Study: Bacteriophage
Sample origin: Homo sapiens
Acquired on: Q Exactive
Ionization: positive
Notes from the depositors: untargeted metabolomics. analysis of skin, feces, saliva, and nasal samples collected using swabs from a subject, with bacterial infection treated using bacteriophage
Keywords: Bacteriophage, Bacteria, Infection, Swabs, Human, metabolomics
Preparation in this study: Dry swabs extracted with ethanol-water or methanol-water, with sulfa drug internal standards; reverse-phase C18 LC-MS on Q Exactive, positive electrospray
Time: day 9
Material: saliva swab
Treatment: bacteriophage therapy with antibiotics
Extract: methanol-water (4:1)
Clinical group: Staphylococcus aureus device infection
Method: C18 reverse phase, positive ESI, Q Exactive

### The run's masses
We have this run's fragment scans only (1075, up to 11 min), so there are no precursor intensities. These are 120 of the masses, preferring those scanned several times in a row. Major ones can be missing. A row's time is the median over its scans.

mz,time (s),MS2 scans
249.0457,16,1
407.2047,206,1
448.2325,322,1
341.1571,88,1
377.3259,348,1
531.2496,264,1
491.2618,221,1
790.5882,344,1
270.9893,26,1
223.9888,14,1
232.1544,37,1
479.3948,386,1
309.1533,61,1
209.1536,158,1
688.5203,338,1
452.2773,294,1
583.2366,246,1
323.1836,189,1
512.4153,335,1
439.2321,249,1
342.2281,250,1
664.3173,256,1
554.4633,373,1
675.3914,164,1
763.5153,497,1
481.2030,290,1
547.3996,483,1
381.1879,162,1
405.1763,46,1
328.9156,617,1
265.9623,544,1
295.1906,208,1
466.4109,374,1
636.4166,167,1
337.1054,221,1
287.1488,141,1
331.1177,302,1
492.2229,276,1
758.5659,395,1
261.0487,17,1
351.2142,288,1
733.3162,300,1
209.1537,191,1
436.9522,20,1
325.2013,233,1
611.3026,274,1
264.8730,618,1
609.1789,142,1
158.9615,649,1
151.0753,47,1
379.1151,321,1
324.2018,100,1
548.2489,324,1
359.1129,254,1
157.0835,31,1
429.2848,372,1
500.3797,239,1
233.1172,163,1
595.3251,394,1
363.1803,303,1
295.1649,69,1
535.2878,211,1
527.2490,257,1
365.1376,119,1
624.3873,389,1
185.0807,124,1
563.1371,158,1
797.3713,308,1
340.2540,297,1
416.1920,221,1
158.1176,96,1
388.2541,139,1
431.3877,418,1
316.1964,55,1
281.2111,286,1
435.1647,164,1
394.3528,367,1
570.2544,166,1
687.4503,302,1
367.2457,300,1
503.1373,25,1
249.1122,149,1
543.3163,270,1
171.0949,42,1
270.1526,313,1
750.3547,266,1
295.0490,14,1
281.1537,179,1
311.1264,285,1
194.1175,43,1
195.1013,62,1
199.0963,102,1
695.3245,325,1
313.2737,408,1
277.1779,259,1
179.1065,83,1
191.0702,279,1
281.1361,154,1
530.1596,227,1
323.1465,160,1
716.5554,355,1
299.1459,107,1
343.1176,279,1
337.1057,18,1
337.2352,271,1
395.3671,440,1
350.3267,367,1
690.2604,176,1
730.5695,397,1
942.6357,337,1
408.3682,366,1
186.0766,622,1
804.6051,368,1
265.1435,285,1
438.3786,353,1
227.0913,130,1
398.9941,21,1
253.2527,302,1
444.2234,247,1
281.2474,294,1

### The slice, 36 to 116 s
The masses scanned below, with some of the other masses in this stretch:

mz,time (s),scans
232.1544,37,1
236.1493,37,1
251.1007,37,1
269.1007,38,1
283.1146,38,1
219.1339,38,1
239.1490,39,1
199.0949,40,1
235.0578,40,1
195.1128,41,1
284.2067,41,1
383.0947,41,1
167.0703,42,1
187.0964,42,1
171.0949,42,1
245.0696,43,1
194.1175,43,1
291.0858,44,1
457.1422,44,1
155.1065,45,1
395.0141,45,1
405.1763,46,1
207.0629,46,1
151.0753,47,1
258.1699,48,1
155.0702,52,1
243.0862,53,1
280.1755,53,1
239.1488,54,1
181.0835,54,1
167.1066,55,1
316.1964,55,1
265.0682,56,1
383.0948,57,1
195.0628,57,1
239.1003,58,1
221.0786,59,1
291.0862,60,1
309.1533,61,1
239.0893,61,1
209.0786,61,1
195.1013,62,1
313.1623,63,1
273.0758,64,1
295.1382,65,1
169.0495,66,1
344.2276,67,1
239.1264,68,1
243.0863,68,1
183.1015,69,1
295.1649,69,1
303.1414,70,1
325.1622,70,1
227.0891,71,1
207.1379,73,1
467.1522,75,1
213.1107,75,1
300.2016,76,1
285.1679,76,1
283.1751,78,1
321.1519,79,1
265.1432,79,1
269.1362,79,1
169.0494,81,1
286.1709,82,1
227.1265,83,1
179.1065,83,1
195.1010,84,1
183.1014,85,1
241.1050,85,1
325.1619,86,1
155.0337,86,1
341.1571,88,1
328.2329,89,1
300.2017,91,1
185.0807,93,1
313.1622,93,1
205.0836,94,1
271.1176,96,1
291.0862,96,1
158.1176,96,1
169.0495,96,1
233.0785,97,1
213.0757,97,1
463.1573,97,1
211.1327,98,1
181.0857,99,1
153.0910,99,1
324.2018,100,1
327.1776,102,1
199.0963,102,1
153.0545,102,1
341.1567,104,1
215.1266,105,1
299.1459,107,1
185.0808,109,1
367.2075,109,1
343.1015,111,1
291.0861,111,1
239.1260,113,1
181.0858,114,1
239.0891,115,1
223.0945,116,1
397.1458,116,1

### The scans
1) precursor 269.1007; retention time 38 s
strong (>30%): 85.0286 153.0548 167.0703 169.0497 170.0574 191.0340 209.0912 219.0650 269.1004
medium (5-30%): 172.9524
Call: Fragments with one fitting formula: 169.0497 C8H9O4+, 153.0548 C8H9O3+, 85.0286 C4H5O2+. Tentative formulas, best first: C12H14N4NaO2+, score 0.11. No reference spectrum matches.

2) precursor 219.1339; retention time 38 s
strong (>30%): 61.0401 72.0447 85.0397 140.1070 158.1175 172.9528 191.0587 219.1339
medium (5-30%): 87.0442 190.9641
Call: C9H19N2O4+; most likely C9H18N2O4 as [M+H]+. No structure assigned. (p = 0.77).
Fragment ions:
- 72.0447 C3H6NO+ loss of C6H13NO3
- 85.0397 C3H5N2O+ loss of C6H14O3
- 87.0442 C4H7O2+ loss of C5H12N2O2
- 140.1070 C8H14NO+ loss of CH5NO3
- 158.1175 C8H16NO2+ loss of CH3NO2
- 219.1339 precursor

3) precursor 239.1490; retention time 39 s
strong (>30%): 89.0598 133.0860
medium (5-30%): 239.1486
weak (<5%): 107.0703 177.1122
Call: The ion is C10H23O6+. (p = 1.00). Likely class: Organooxygen compounds. May be an in-source fragment.
Fragment ions:
- 89.0598 C4H9O2+ loss of C6H14O4
- 133.0860 C6H13O3+ loss of C4H10O3
- 239.1486 precursor

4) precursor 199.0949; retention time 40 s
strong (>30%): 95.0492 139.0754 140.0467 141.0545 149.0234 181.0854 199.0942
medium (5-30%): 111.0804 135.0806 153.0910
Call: Losses from the precursor: H2O to 181.0854. Fragments with one fitting formula: 141.0545 C7H9O3+, 135.0806 C9H11O+, 111.0804 C7H11O+, 95.0492 C6H7O+. No confident formula. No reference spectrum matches.

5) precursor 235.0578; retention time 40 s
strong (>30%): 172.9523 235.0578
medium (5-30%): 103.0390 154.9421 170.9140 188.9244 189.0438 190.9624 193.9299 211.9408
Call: The ion is C10H12NaO5+. This ion alone may not settle the call. Much of the strong signal is not assigned to this ion.

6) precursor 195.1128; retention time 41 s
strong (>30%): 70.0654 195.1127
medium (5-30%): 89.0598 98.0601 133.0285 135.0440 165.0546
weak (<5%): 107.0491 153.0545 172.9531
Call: C10H15N2O2+; most likely C10H14N2O2 as [M+H]+. No structure assigned. (p = 0.81).
Fragment ions:
- 70.0654 C4H8N+ loss of C6H7NO2
- 98.0601 C5H8NO+ loss of C5H7NO
- 107.0491 C7H7O+ loss of C3H8N2O
- 135.0440 C8H7O2+ loss of C2H8N2
- 195.1127 precursor
Chance of each structure for C10H14N2O2 [M+H]+:
- 0.41 O=C1C2CCCN2C(=O)C2CCCN12
- 0.06 C=CCC1NC(=O)C2CCCN2C1=O
- 0.53 other

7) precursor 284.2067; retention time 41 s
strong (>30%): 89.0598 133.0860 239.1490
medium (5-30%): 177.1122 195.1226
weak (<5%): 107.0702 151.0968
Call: Tentatively 3,6,9,12,15-Pentaoxaheptadecan-1-ol, CCOCCOCCOCCOCCOCCO (C12H26O6, [M+NH4]+). (p = 0.55). Likely class: Organooxygen compounds.
Fragment ions:
- 89.0598 C4H9O2+
- 133.0860 C6H13O3+
- 151.0968 C6H15O4+ loss of C6H15NO2
- 195.1226 C8H19O5+ loss of C4H11NO
- 239.1490 C10H23O6+ loss of C2H7N
Chance of each structure for C12H26O6 [M+NH4]+:
- 0.55 3,6,9,12,15-Pentaoxaheptadecan-1-ol, CCOCCOCCOCCOCCOCCO
- 0.45 other

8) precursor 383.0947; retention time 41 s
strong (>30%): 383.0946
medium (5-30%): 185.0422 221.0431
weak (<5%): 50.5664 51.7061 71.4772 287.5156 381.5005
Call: C15H20NaO10+; most likely C15H20O10 as [M+Na]+. No structure assigned. (p = 0.99).
Fragment ions:
- 185.0422 C6H10NaO5+ loss of C9H10O5
- 221.0431 C9H10NaO5+ loss of C6H10O5
- 383.0946 precursor
Chance of each structure for C15H20O10 [M+Na]+:
- 0.11 Benzoic acid + 1O, 2MeO, O-Hex, COc1cc(C(=O)OC2OC(CO)C(O)C(O)C2O)cc(OC)c1O
- 0.10 Glucosyringic acid, COc1cc(C(=O)O)cc(OC)c1OC1OC(CO)C(O)C(O)C1O
- 0.05 COc1cc(C(=O)OC2OC(CO)C(O)C(O)C2O)cc(O)c1OC
- 0.74 other

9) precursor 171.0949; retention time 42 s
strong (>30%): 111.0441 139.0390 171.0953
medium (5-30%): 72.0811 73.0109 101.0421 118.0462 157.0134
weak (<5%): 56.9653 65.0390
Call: Fragments with one fitting formula: 72.0811 C4H10N+, 65.0390 C5H5+. No confident formula. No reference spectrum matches.

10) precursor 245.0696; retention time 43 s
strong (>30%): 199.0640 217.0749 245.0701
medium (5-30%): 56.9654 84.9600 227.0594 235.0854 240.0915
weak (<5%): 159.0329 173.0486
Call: Likely metal adduct ion. (p = 0.85)

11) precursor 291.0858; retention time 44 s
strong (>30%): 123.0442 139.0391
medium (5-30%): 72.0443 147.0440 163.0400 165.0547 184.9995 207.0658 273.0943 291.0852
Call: Formula C15H14O6, ion [M+H]+. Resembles epicatechin (Oc1cc(O)c2c(c1)OC(c1ccc(O)c(O)c1)C(O)C2) but not peak for peak; possibly an isomer. Ambiguous: 3`,4,4`,5,7-Pentahydroxyflavan (Oc1cc(O)c2c(c1)OC(c1ccc(O)c(O)c1)CC2O) fits too. Class: Flavonoids.
Fragment ions:
- 123.0442 C7H7O2+ loss of C8H8O4
- 139.0391 C7H7O3+ loss of C8H8O3
- 147.0440 C9H7O2+ loss of C6H8O4
- 163.0400 C9H7O3+ loss of C6H8O3
- 165.0547 C9H9O3+ loss of C6H6O3
- 207.0658 C11H11O4+ loss of C4H4O2
- 291.0852 precursor

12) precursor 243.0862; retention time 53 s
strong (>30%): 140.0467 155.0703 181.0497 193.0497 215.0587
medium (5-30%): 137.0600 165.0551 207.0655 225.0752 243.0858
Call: C11H15O6+; most likely C11H14O6 as [M+H]+. No structure assigned. (p = 0.99). Likely class: Organooxygen compounds.
Fragment ions:
- 137.0600 C8H9O2+ loss of C3H6O4
- 140.0467 C7H8O3+•
- 155.0703 C8H11O3+ loss of C3H4O3
- 165.0551 C9H9O3+ loss of C2H6O3
- 181.0497 C9H9O4+ loss of C2H6O2
- 193.0497 C10H9O4+
- 207.0655 C11H11O4+ loss of 2 H2O
- 225.0752 C11H13O5+ loss of H2O
- 243.0858 precursor
Chance of each structure for C11H14O6 [M+H]+:
- 0.48 2,3-dihydroxy-1-(4-hydroxy-3,5-dimethoxyphenyl)propan-1-one, COc1cc(C(=O)C(O)CO)cc(OC)c1O
- 0.04 methyl 2-hydroxy-2-(4-hydroxy-3,5-dimethoxyphenyl)acetate, COC(=O)C(O)c1cc(OC)c(O)c(OC)c1
- 0.48 other

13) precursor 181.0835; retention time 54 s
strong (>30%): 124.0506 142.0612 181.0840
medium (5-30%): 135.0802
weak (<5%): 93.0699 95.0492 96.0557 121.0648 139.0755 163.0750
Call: The ion is C8H14NaO3+. This ion alone may not settle the call. (p = 0.91)

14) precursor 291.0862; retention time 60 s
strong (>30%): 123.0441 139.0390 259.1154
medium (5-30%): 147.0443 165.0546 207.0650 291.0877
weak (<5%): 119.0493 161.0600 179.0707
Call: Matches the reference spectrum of epicatechin. Formula C15H14O6, ion [M+H]+, structure Oc1cc(O)c2c(c1)OC(c1ccc(O)c(O)c1)C(O)C2. Ambiguous: 3`,4,4`,5,7-Pentahydroxyflavan (Oc1cc(O)c2c(c1)OC(c1ccc(O)c(O)c1)CC2O) fits too. Belongs to Phenylpropanoids and polyketides > Flavonoids.
Fragment ions:
- 119.0493 C8H7O+ loss of C7H8O5
- 123.0441 C7H7O2+ loss of C8H8O4
- 139.0390 C7H7O3+ loss of C8H8O3
- 147.0443 C9H7O2+ loss of C6H8O4
- 161.0600 C10H9O2+ loss of C5H6O4
- 165.0546 C9H9O3+ loss of C6H6O3
- 179.0707 C10H11O3+ loss of C5H4O3
- 207.0650 C11H11O4+ loss of C4H4O2
- 291.0877 precursor

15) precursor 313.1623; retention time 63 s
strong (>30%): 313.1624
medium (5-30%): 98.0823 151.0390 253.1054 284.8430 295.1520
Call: The ion is C14H26NaO6+. (p = 0.91).
Fragment ions:
- 151.0390 C8H7O3+
- 253.1054 C11H18NaO5+ loss of C3H8O
- 295.1520 C14H24NaO5+ loss of H2O
- 313.1624 precursor

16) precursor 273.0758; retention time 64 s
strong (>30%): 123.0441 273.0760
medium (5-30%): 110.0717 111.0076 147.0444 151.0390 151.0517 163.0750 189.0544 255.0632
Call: The ion is C15H13O5+. (p = 1.00).
Fragment ions:
- 111.0076 C5H3O3+ loss of C10H10O2
- 123.0441 C7H7O2+ loss of C8H6O3
- 147.0444 C9H7O2+ loss of C6H6O3
- 151.0390 C8H7O3+ loss of C7H6O2
- 189.0544 C11H9O3+ loss of C4H4O2
- 273.0760 precursor

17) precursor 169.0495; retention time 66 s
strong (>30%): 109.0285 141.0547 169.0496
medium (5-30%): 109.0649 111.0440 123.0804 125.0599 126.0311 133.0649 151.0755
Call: C8H9O4+; most likely C8H8O4 as [M+H]+. No structure assigned. (p = 0.97).
Fragment ions:
- 109.0285 C6H5O2+ loss of C2H4O2
- 111.0440 C6H7O2+ loss of C2H2O2
- 125.0599 C7H9O2+ loss of CO2
- 126.0311 C6H6O3+•
- 141.0547 C7H9O3+ loss of CO
- 169.0496 precursor
Chance of each structure for C8H8O4 [M+H]+:
- 0.18 2,6-Dimethoxyquinone, COC1=CC(=O)C=C(OC)C1=O
- 0.14 2,5-Dimethoxy-1,4-benzoquinone, COC1=CC(=O)C(OC)=CC1=O
- 0.05 4,5-dimethoxycyclohexa-3,5-diene-1,2-dione, COC1=CC(=O)C(=O)C=C1OC
- 0.04 3,5-dimethoxycyclohexa-3,5-diene-1,2-dione, COC1=CC(=O)C(=O)C(OC)=C1
- 0.59 other

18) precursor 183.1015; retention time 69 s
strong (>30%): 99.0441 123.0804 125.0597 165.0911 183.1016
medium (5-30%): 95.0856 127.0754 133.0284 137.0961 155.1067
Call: C10H15O3+; most likely C10H14O3 as [M+H]+. No structure assigned. (p = 0.81).
Fragment ions:
- 95.0856 C7H11+ loss of C3H4O3
- 99.0441 C5H7O2+ loss of C5H8O
- 123.0804 C8H11O+ loss of C2H4O2
- 125.0597 C7H9O2+ loss of C3H6O
- 127.0754 C7H11O2+ loss of C3H4O
- 137.0961 C9H13O+ loss of CH2O2
- 155.1067 C9H15O2+ loss of CO
- 165.0911 C10H13O2+ loss of H2O
- 183.1016 precursor

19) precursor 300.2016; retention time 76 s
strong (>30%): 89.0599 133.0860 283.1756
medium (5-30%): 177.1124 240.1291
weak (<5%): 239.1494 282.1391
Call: [M+NH4]+ of C12H26O7: Hexaethylene glycol, OCCOCCOCCOCCOCCOCCO. (p = 0.94). Likely class: Organooxygen compounds.
Fragment ions:
- 89.0599 C4H9O2+ (piece *CCOCCO)
- 133.0860 C6H13O3+ (piece *CCOCCOCCO)
- 283.1756 C12H27O7+ loss of NH3
Chance of each structure for C12H26O7 [M+NH4]+:
- 0.94 Hexaethylene glycol, OCCOCCOCCOCCOCCOCCO
- 0.06 other

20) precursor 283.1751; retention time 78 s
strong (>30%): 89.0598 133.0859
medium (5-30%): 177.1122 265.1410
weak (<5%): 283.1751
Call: Elutes with scan 19, and together they fit one molecule, C12H26O7, as [M+NH4]+ there and [M+H]+ here. Hexaethylene glycol, C12H26O7, [M+H]+, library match (level 2). SMILES OCCOCCOCCOCCOCCOCCO. Compound class: Organooxygen compounds.
Fragment ions:
- 89.0598 C4H9O2+ (piece *CCOCCO)
- 133.0859 C6H13O3+ (piece *CCOCCOCCO)
- 177.1122 C8H17O4+ (piece *CCOCCOCCOCCO)
- 283.1751 precursor

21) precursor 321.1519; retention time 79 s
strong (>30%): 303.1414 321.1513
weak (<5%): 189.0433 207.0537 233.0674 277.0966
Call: Best ion formula, uncertain: C12H26NaO8+. This scan alone may not settle the call. (p = 0.84).
Fragment ions:
- 303.1414 C12H24NaO7+ loss of H2O
- 321.1513 precursor

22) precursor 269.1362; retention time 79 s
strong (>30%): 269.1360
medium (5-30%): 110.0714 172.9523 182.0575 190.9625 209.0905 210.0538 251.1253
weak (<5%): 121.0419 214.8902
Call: Best ion formula, uncertain: C12H22NaO5+. This scan alone may not settle the call.

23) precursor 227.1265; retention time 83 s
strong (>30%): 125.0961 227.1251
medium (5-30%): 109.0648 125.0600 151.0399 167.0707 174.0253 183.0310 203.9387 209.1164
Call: Losses from the precursor: H2O to 209.1164. Fragments with one fitting formula: 167.0707 C9H11O3+, 125.0961 C8H13O+, 125.0600 C7H9O2+, 109.0648 C7H9O+. No confident formula. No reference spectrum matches.

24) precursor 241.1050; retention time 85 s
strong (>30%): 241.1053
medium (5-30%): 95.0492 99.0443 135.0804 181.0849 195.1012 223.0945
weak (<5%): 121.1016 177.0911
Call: Best ion formula, uncertain: C10H18NaO5+. This scan alone may not settle the call. (p = 0.72).
Fragment ions:
- 95.0492 C6H7O+
- 99.0443 C5H7O2+ loss of C5H11NaO3
- 121.1016 C9H13+
- 135.0804 C9H11O+
- 223.0945 C10H16NaO4+ loss of H2O
- 241.1053 precursor

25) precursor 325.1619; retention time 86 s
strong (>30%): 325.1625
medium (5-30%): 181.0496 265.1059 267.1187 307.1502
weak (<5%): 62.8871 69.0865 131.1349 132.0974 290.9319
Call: Best ion formula, uncertain: C15H26NaO6+. This scan alone may not settle the call.

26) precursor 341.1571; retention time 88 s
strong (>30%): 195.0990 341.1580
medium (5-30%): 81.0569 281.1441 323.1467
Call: C15H26NaO7+; most likely C15H26O7 as [M+Na]+. No structure assigned. (p = 0.93).
Fragment ions:
- 195.0990 C9H16NaO3+ loss of C6H10O4
- 323.1467 C15H24NaO6+ loss of H2O
- 341.1580 precursor

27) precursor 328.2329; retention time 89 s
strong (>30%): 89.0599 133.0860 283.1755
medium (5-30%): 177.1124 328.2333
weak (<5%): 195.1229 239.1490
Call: Tentatively CCOCCOCCOCCOCCOCCOCCO (C14H30O7, [M+NH4]+). (p = 0.63). Likely class: Organooxygen compounds.
Fragment ions:
- 89.0599 C4H9O2+
- 133.0860 C6H13O3+
- 177.1124 C8H17O4+
- 195.1229 C8H19O5+ loss of C6H15NO2
- 283.1755 C12H27O7+ loss of C2H7N
- 328.2333 precursor
Chance of each structure for C14H30O7 [M+NH4]+:
- 0.63 CCOCCOCCOCCOCCOCCOCCO
- 0.37 other

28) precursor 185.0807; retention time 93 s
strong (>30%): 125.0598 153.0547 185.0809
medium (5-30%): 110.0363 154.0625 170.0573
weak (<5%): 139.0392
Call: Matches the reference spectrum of 3,4,5-Trimethoxyphenol. Formula C9H12O4, ion [M+H]+, structure c1c(O)cc(OC)c(OC)c1OC. No standard was run, so an isomer is possible. Belongs to Benzenoids / Phenols.
Fragment ions:
- 125.0598 C7H9O2+ loss of C2H4O2
- 139.0392 C7H7O3+ loss of C2H6O
- 153.0547 C8H9O3+ loss of CH4O
- 154.0625 C8H10O3+•
- 185.0809 precursor

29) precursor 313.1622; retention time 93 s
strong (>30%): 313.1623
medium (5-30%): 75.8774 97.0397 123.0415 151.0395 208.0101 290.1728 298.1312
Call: Best ion formula, uncertain: C14H26NaO6+. This scan alone may not settle the call. (p = 0.80).
Fragment ions:
- 123.0415 C5H8NaO2+ loss of C9H18O4
- 151.0395 C8H7O3+
- 313.1623 precursor

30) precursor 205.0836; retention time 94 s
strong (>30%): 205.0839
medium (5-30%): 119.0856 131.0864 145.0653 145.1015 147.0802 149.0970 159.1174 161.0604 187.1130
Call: Best ion formula, uncertain: C10H14NaO3+. This scan alone may not settle the call. (p = 0.85).
Fragment ions:
- 119.0856 C9H11+ loss of CH3NaO3
- 131.0864 C10H11+
- 145.0653 C10H9O+
- 147.0802 C10H11O+
- 205.0839 precursor

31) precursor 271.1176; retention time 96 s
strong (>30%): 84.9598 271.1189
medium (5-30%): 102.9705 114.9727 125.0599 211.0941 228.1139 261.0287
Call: Losses from the precursor: C6H10O4 to 125.0599. Fragments with one fitting formula: 125.0599 C7H9O2+. No confident formula. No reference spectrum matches.

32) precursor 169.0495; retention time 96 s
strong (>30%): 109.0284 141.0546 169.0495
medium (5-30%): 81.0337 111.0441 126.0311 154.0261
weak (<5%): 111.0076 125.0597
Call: C8H9O4+; most likely C8H8O4 as [M+H]+. No structure assigned. (p = 0.85).
Fragment ions:
- 81.0337 C5H5O+ loss of C3H4O3
- 109.0284 C6H5O2+ loss of C2H4O2
- 111.0441 C6H7O2+ loss of C2H2O2
- 126.0311 C6H6O3+•
- 141.0546 C7H9O3+ loss of CO
- 169.0495 precursor

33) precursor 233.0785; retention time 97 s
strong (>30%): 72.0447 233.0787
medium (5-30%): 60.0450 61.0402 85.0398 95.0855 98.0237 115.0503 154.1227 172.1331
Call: Fragments with one fitting formula: 115.0503 C4H7N2O2+, 98.0237 C4H4NO2+, 95.0855 C7H11+, 85.0398 C3H5N2O+, 72.0447 C3H6NO+, 60.0450 C2H6NO+. No confident formula. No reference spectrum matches.

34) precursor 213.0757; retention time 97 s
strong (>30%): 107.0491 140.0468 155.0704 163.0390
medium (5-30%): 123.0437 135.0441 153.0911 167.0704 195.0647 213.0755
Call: Likely Danielone, COc1cc(C(=O)CO)cc(OC)c1O (C10H12O5, [M+H]+). (p = 0.75). Likely class: Organooxygen compounds.
Fragment ions:
- 107.0491 C7H7O+ loss of C3H6O4
- 123.0437 C7H7O2+ loss of C3H6O3
- 135.0441 C8H7O2+ methylenedioxybenzyl or methoxybenzoyl
- 140.0468 C7H8O3+•
- 155.0704 C8H11O3+ (piece *c1cc(OC)c(O)c(OC)c1)
- 163.0390 C9H7O3+
- 167.0704 C9H11O3+ loss of CH2O2
- 195.0647 C10H11O4+ loss of H2O
- 213.0755 precursor
Chance of each structure for C10H12O5 [M+H]+:
- 0.75 Danielone, COc1cc(C(=O)CO)cc(OC)c1O
- 0.25 other

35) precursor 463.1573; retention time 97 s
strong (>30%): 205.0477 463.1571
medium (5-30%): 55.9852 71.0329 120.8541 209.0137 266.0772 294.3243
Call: Best ion formula, uncertain: C21H28NaO10+. (p = 0.71).
Fragment ions:
- 205.0477 C9H10NaO4+
- 266.0772 C11H15NaO6+•
- 463.1571 precursor

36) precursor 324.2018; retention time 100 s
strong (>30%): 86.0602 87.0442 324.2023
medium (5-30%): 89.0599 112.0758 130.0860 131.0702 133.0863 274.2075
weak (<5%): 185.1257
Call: Best ion formula, uncertain: C14H30NO7+. (p = 0.70).
Fragment ions:
- 86.0602 C4H8NO+
- 87.0442 C4H7O2+
- 89.0599 C4H9O2+
- 112.0758 C6H10NO+
- 130.0860 C6H12NO2+ loss of C8H18O5
- 131.0702 C6H11O3+ loss of C8H19NO4
- 133.0863 C6H13O3+ loss of C8H17NO4
- 324.2023 precursor
Chance of each structure for C14H29NO7 [M+H]+:
- 0.21 CC(=O)NCCOCCOCCOCCOCCOCCO
- 0.07 NCCCC(=O)OCCOCCOCCOCCOCCO (in silico)
- 0.04 CC(=O)OCCOCCOCCOCCOCCOCCN
- 0.68 other

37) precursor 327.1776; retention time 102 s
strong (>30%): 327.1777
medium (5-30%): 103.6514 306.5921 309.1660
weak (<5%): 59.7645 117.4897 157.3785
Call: Best ion formula, uncertain: C15H28NaO6+. This scan alone may not settle the call.

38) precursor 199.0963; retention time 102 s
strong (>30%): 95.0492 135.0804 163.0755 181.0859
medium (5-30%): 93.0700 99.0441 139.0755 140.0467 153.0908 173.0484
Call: C10H15O4+; most likely C10H14O4 as [M+H]+. No structure assigned. (p = 0.83).
Fragment ions:
- 93.0700 C7H9+ loss of C3H6O4
- 95.0492 C6H7O+ loss of C4H8O3
- 99.0441 C5H7O2+ loss of C5H8O2
- 135.0804 C9H11O+ loss of CH2O2 + H2O
- 139.0755 C8H11O2+ loss of C2H4O2
- 140.0467 C7H8O3+•
- 153.0908 C9H13O2+ loss of CH2O2
- 163.0755 C10H11O2+ loss of 2 H2O
- 181.0859 C10H13O3+ loss of H2O

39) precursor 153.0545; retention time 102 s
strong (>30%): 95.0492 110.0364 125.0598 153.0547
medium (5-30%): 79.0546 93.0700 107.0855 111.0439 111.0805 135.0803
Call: The ion is C8H9O3+. (p = 1.00).
Fragment ions:
- 79.0546 C6H7+ loss of C2H2O3
- 95.0492 C6H7O+ loss of C2H2O2
- 110.0364 C6H6O2+•
- 111.0439 C6H7O2+ loss of C2H2O
- 125.0598 C7H9O2+ loss of CO
- 153.0547 precursor

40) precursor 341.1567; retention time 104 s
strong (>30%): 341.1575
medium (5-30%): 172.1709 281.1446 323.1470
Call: Best ion formula, uncertain: C15H26NaO7+. This ion alone may not settle the call.

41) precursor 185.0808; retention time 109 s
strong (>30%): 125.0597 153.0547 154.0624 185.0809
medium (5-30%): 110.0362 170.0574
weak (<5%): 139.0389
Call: Neutral formula C9H12O4 ([M+H]+); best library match 3,4,5-Trimethoxyphenol, SMILES O(C)c1cc(O)cc(OC)c1OC. (Benzenoids > Phenols).
Fragment ions:
- 125.0597 C7H9O2+ loss of C2H4O2
- 139.0389 C7H7O3+ loss of C2H6O
- 153.0547 C8H9O3+ loss of CH4O
- 154.0624 C8H10O3+•
- 185.0809 precursor

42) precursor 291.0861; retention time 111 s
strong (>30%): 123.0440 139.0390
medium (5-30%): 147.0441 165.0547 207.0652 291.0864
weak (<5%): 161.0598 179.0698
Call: epicatechin, C15H14O6, [M+H]+, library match (level 2). SMILES Oc1cc(O)c2c(c1)OC(c1ccc(O)c(O)c1)C(O)C2 The spectrum does not separate it from 3`,4,4`,5,7-Pentahydroxyflavan (Oc1cc(O)c2c(c1)OC(c1ccc(O)c(O)c1)CC2O). Belongs to Flavonoids.
Fragment ions:
- 123.0440 C7H7O2+ loss of C8H8O4
- 139.0390 C7H7O3+ loss of C8H8O3
- 147.0441 C9H7O2+ loss of C6H8O4
- 161.0598 C10H9O2+ loss of C5H6O4
- 165.0547 C9H9O3+ loss of C6H6O3
- 179.0698 C10H11O3+ loss of C5H4O3
- 207.0652 C11H11O4+ loss of C4H4O2
- 291.0864 precursor

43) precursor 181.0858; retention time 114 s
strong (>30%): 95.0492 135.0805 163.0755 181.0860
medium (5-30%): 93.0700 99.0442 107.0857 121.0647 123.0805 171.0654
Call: The ion is C10H13O3+. (p = 1.00).
Fragment ions:
- 93.0700 C7H9+ loss of C3H4O3
- 95.0492 C6H7O+ loss of C4H6O2
- 99.0442 C5H7O2+ loss of C5H6O
- 107.0857 C8H11+ loss of C2H2O3
- 121.0647 C8H9O+ loss of C2H4O2
- 123.0805 C8H11O+ loss of C2H2O2
- 135.0805 C9H11O+ loss of CH2O2
- 163.0755 C10H11O2+ loss of H2O
- 181.0860 precursor

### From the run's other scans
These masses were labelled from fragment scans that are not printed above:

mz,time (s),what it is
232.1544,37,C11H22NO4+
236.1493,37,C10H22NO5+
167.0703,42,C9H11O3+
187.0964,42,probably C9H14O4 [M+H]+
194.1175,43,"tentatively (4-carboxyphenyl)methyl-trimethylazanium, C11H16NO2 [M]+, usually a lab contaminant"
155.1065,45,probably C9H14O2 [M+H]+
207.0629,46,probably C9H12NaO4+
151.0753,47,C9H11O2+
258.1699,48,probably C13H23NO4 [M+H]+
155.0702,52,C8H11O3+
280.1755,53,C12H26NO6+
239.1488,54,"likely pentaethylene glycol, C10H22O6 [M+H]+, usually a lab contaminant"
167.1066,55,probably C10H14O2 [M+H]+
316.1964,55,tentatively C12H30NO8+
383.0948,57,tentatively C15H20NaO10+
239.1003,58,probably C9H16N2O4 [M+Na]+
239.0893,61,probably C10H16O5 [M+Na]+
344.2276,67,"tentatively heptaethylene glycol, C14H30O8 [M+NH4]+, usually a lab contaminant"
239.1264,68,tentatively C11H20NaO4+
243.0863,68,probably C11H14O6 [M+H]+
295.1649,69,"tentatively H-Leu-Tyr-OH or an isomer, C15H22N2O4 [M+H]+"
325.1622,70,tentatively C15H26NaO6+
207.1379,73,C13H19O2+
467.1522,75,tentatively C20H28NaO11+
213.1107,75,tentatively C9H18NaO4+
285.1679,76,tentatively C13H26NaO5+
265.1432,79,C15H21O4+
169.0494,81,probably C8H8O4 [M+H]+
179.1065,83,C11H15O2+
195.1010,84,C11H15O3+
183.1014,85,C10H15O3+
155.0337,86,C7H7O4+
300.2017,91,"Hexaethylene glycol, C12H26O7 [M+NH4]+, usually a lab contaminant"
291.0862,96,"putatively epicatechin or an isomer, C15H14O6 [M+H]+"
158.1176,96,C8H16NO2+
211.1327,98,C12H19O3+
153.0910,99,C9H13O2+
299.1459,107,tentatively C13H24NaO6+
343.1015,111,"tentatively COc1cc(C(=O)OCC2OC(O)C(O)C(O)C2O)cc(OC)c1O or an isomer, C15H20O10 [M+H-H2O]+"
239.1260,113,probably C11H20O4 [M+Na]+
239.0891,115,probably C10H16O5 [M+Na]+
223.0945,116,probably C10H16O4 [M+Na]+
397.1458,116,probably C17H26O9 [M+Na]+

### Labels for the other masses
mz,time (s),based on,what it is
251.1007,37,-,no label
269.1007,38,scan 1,no label
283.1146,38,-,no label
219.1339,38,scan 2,probably C9H18N2O4 [M+H]+
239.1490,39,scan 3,C10H23O6+
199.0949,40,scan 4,no label
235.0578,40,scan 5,probably C10H12NaO5+ (the spectrum may be mixed)
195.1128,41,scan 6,probably C10H14N2O2 [M+H]+
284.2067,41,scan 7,"tentatively 3,6,9,12,15-Pentaoxaheptadecan-1-ol, C12H26O6 [M+NH4]+, usually a lab contaminant"
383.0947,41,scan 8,probably C15H20O10 [M+Na]+
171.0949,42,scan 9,no label
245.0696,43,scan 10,probably a metal adduct ion
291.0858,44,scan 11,"tentatively epicatechin or an isomer, C15H14O6 [M+H]+"
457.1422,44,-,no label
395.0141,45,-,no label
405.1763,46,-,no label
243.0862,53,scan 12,probably C11H14O6 [M+H]+
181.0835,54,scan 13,probably C8H14NaO3+
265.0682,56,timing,probably [M+Na]+ of the molecule that gives 243.0862 (C11H14O6)
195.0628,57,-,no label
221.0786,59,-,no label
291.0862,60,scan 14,"putatively epicatechin or an isomer, C15H14O6 [M+H]+"
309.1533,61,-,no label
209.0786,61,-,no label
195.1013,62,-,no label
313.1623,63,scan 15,C14H26NaO6+
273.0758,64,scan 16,C15H13O5+
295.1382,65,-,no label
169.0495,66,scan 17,probably C8H8O4 [M+H]+
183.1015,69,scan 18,probably C10H14O3 [M+H]+
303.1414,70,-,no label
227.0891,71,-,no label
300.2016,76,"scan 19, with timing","probably [M+NH4]+ of the molecule that gives 283.1751 (putatively Hexaethylene glycol), usually a lab contaminant"
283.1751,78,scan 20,"putatively Hexaethylene glycol, C12H26O7 [M+H]+, usually a lab contaminant"
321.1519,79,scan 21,tentatively C12H26NaO8+
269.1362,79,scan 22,tentatively C12H22NaO5+
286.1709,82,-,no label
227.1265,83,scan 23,no label
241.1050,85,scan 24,tentatively C10H18NaO5+
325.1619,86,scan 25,tentatively C15H26NaO6+
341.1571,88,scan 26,probably C15H26O7 [M+Na]+
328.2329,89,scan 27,"tentatively CCOCCOCCOCCOCCOCCOCCO, C14H30O7 [M+NH4]+, usually a lab contaminant"
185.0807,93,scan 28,"putatively 3,4,5-Trimethoxyphenol, C9H12O4 [M+H]+"
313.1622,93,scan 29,tentatively C14H26NaO6+
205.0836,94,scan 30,tentatively C10H14NaO3+
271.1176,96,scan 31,no label
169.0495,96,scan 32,probably C8H8O4 [M+H]+
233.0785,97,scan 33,no label
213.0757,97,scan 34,"likely Danielone, C10H12O5 [M+H]+"
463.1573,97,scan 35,tentatively C21H28NaO10+
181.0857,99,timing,probably [M+H-H2O]+ of the molecule that gives 199.0963 (C10H14O4)
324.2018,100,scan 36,tentatively C14H30NO7+
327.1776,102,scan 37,tentatively C15H28NaO6+
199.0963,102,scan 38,probably C10H14O4 [M+H]+
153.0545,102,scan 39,C8H9O3+
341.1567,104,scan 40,tentatively C15H26NaO7+
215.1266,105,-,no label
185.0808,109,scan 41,"putatively 3,4,5-Trimethoxyphenol, C9H12O4 [M+H]+"
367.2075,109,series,"probably a PEG-type polymer or detergent, one of a series with steps of C2H4O"
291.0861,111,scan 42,"putatively epicatechin or an isomer, C15H14O6 [M+H]+"
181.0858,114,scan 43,C10H13O3+

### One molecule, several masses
- At 53 s, 2 masses probably come from one molecule, C11H14O6: 243.0862 [M+H]+ and 265.0682 [M+Na]+.
- At 78 s, 2 masses probably come from one molecule, putatively Hexaethylene glycol (C12H26O7), usually a lab contaminant: 283.1751 [M+H]+ and 300.2016 [M+NH4]+.
- At 102 s, 2 masses probably come from one molecule, C10H14O4: 199.0963 [M+H]+ and 181.0857 [M+H-H2O]+.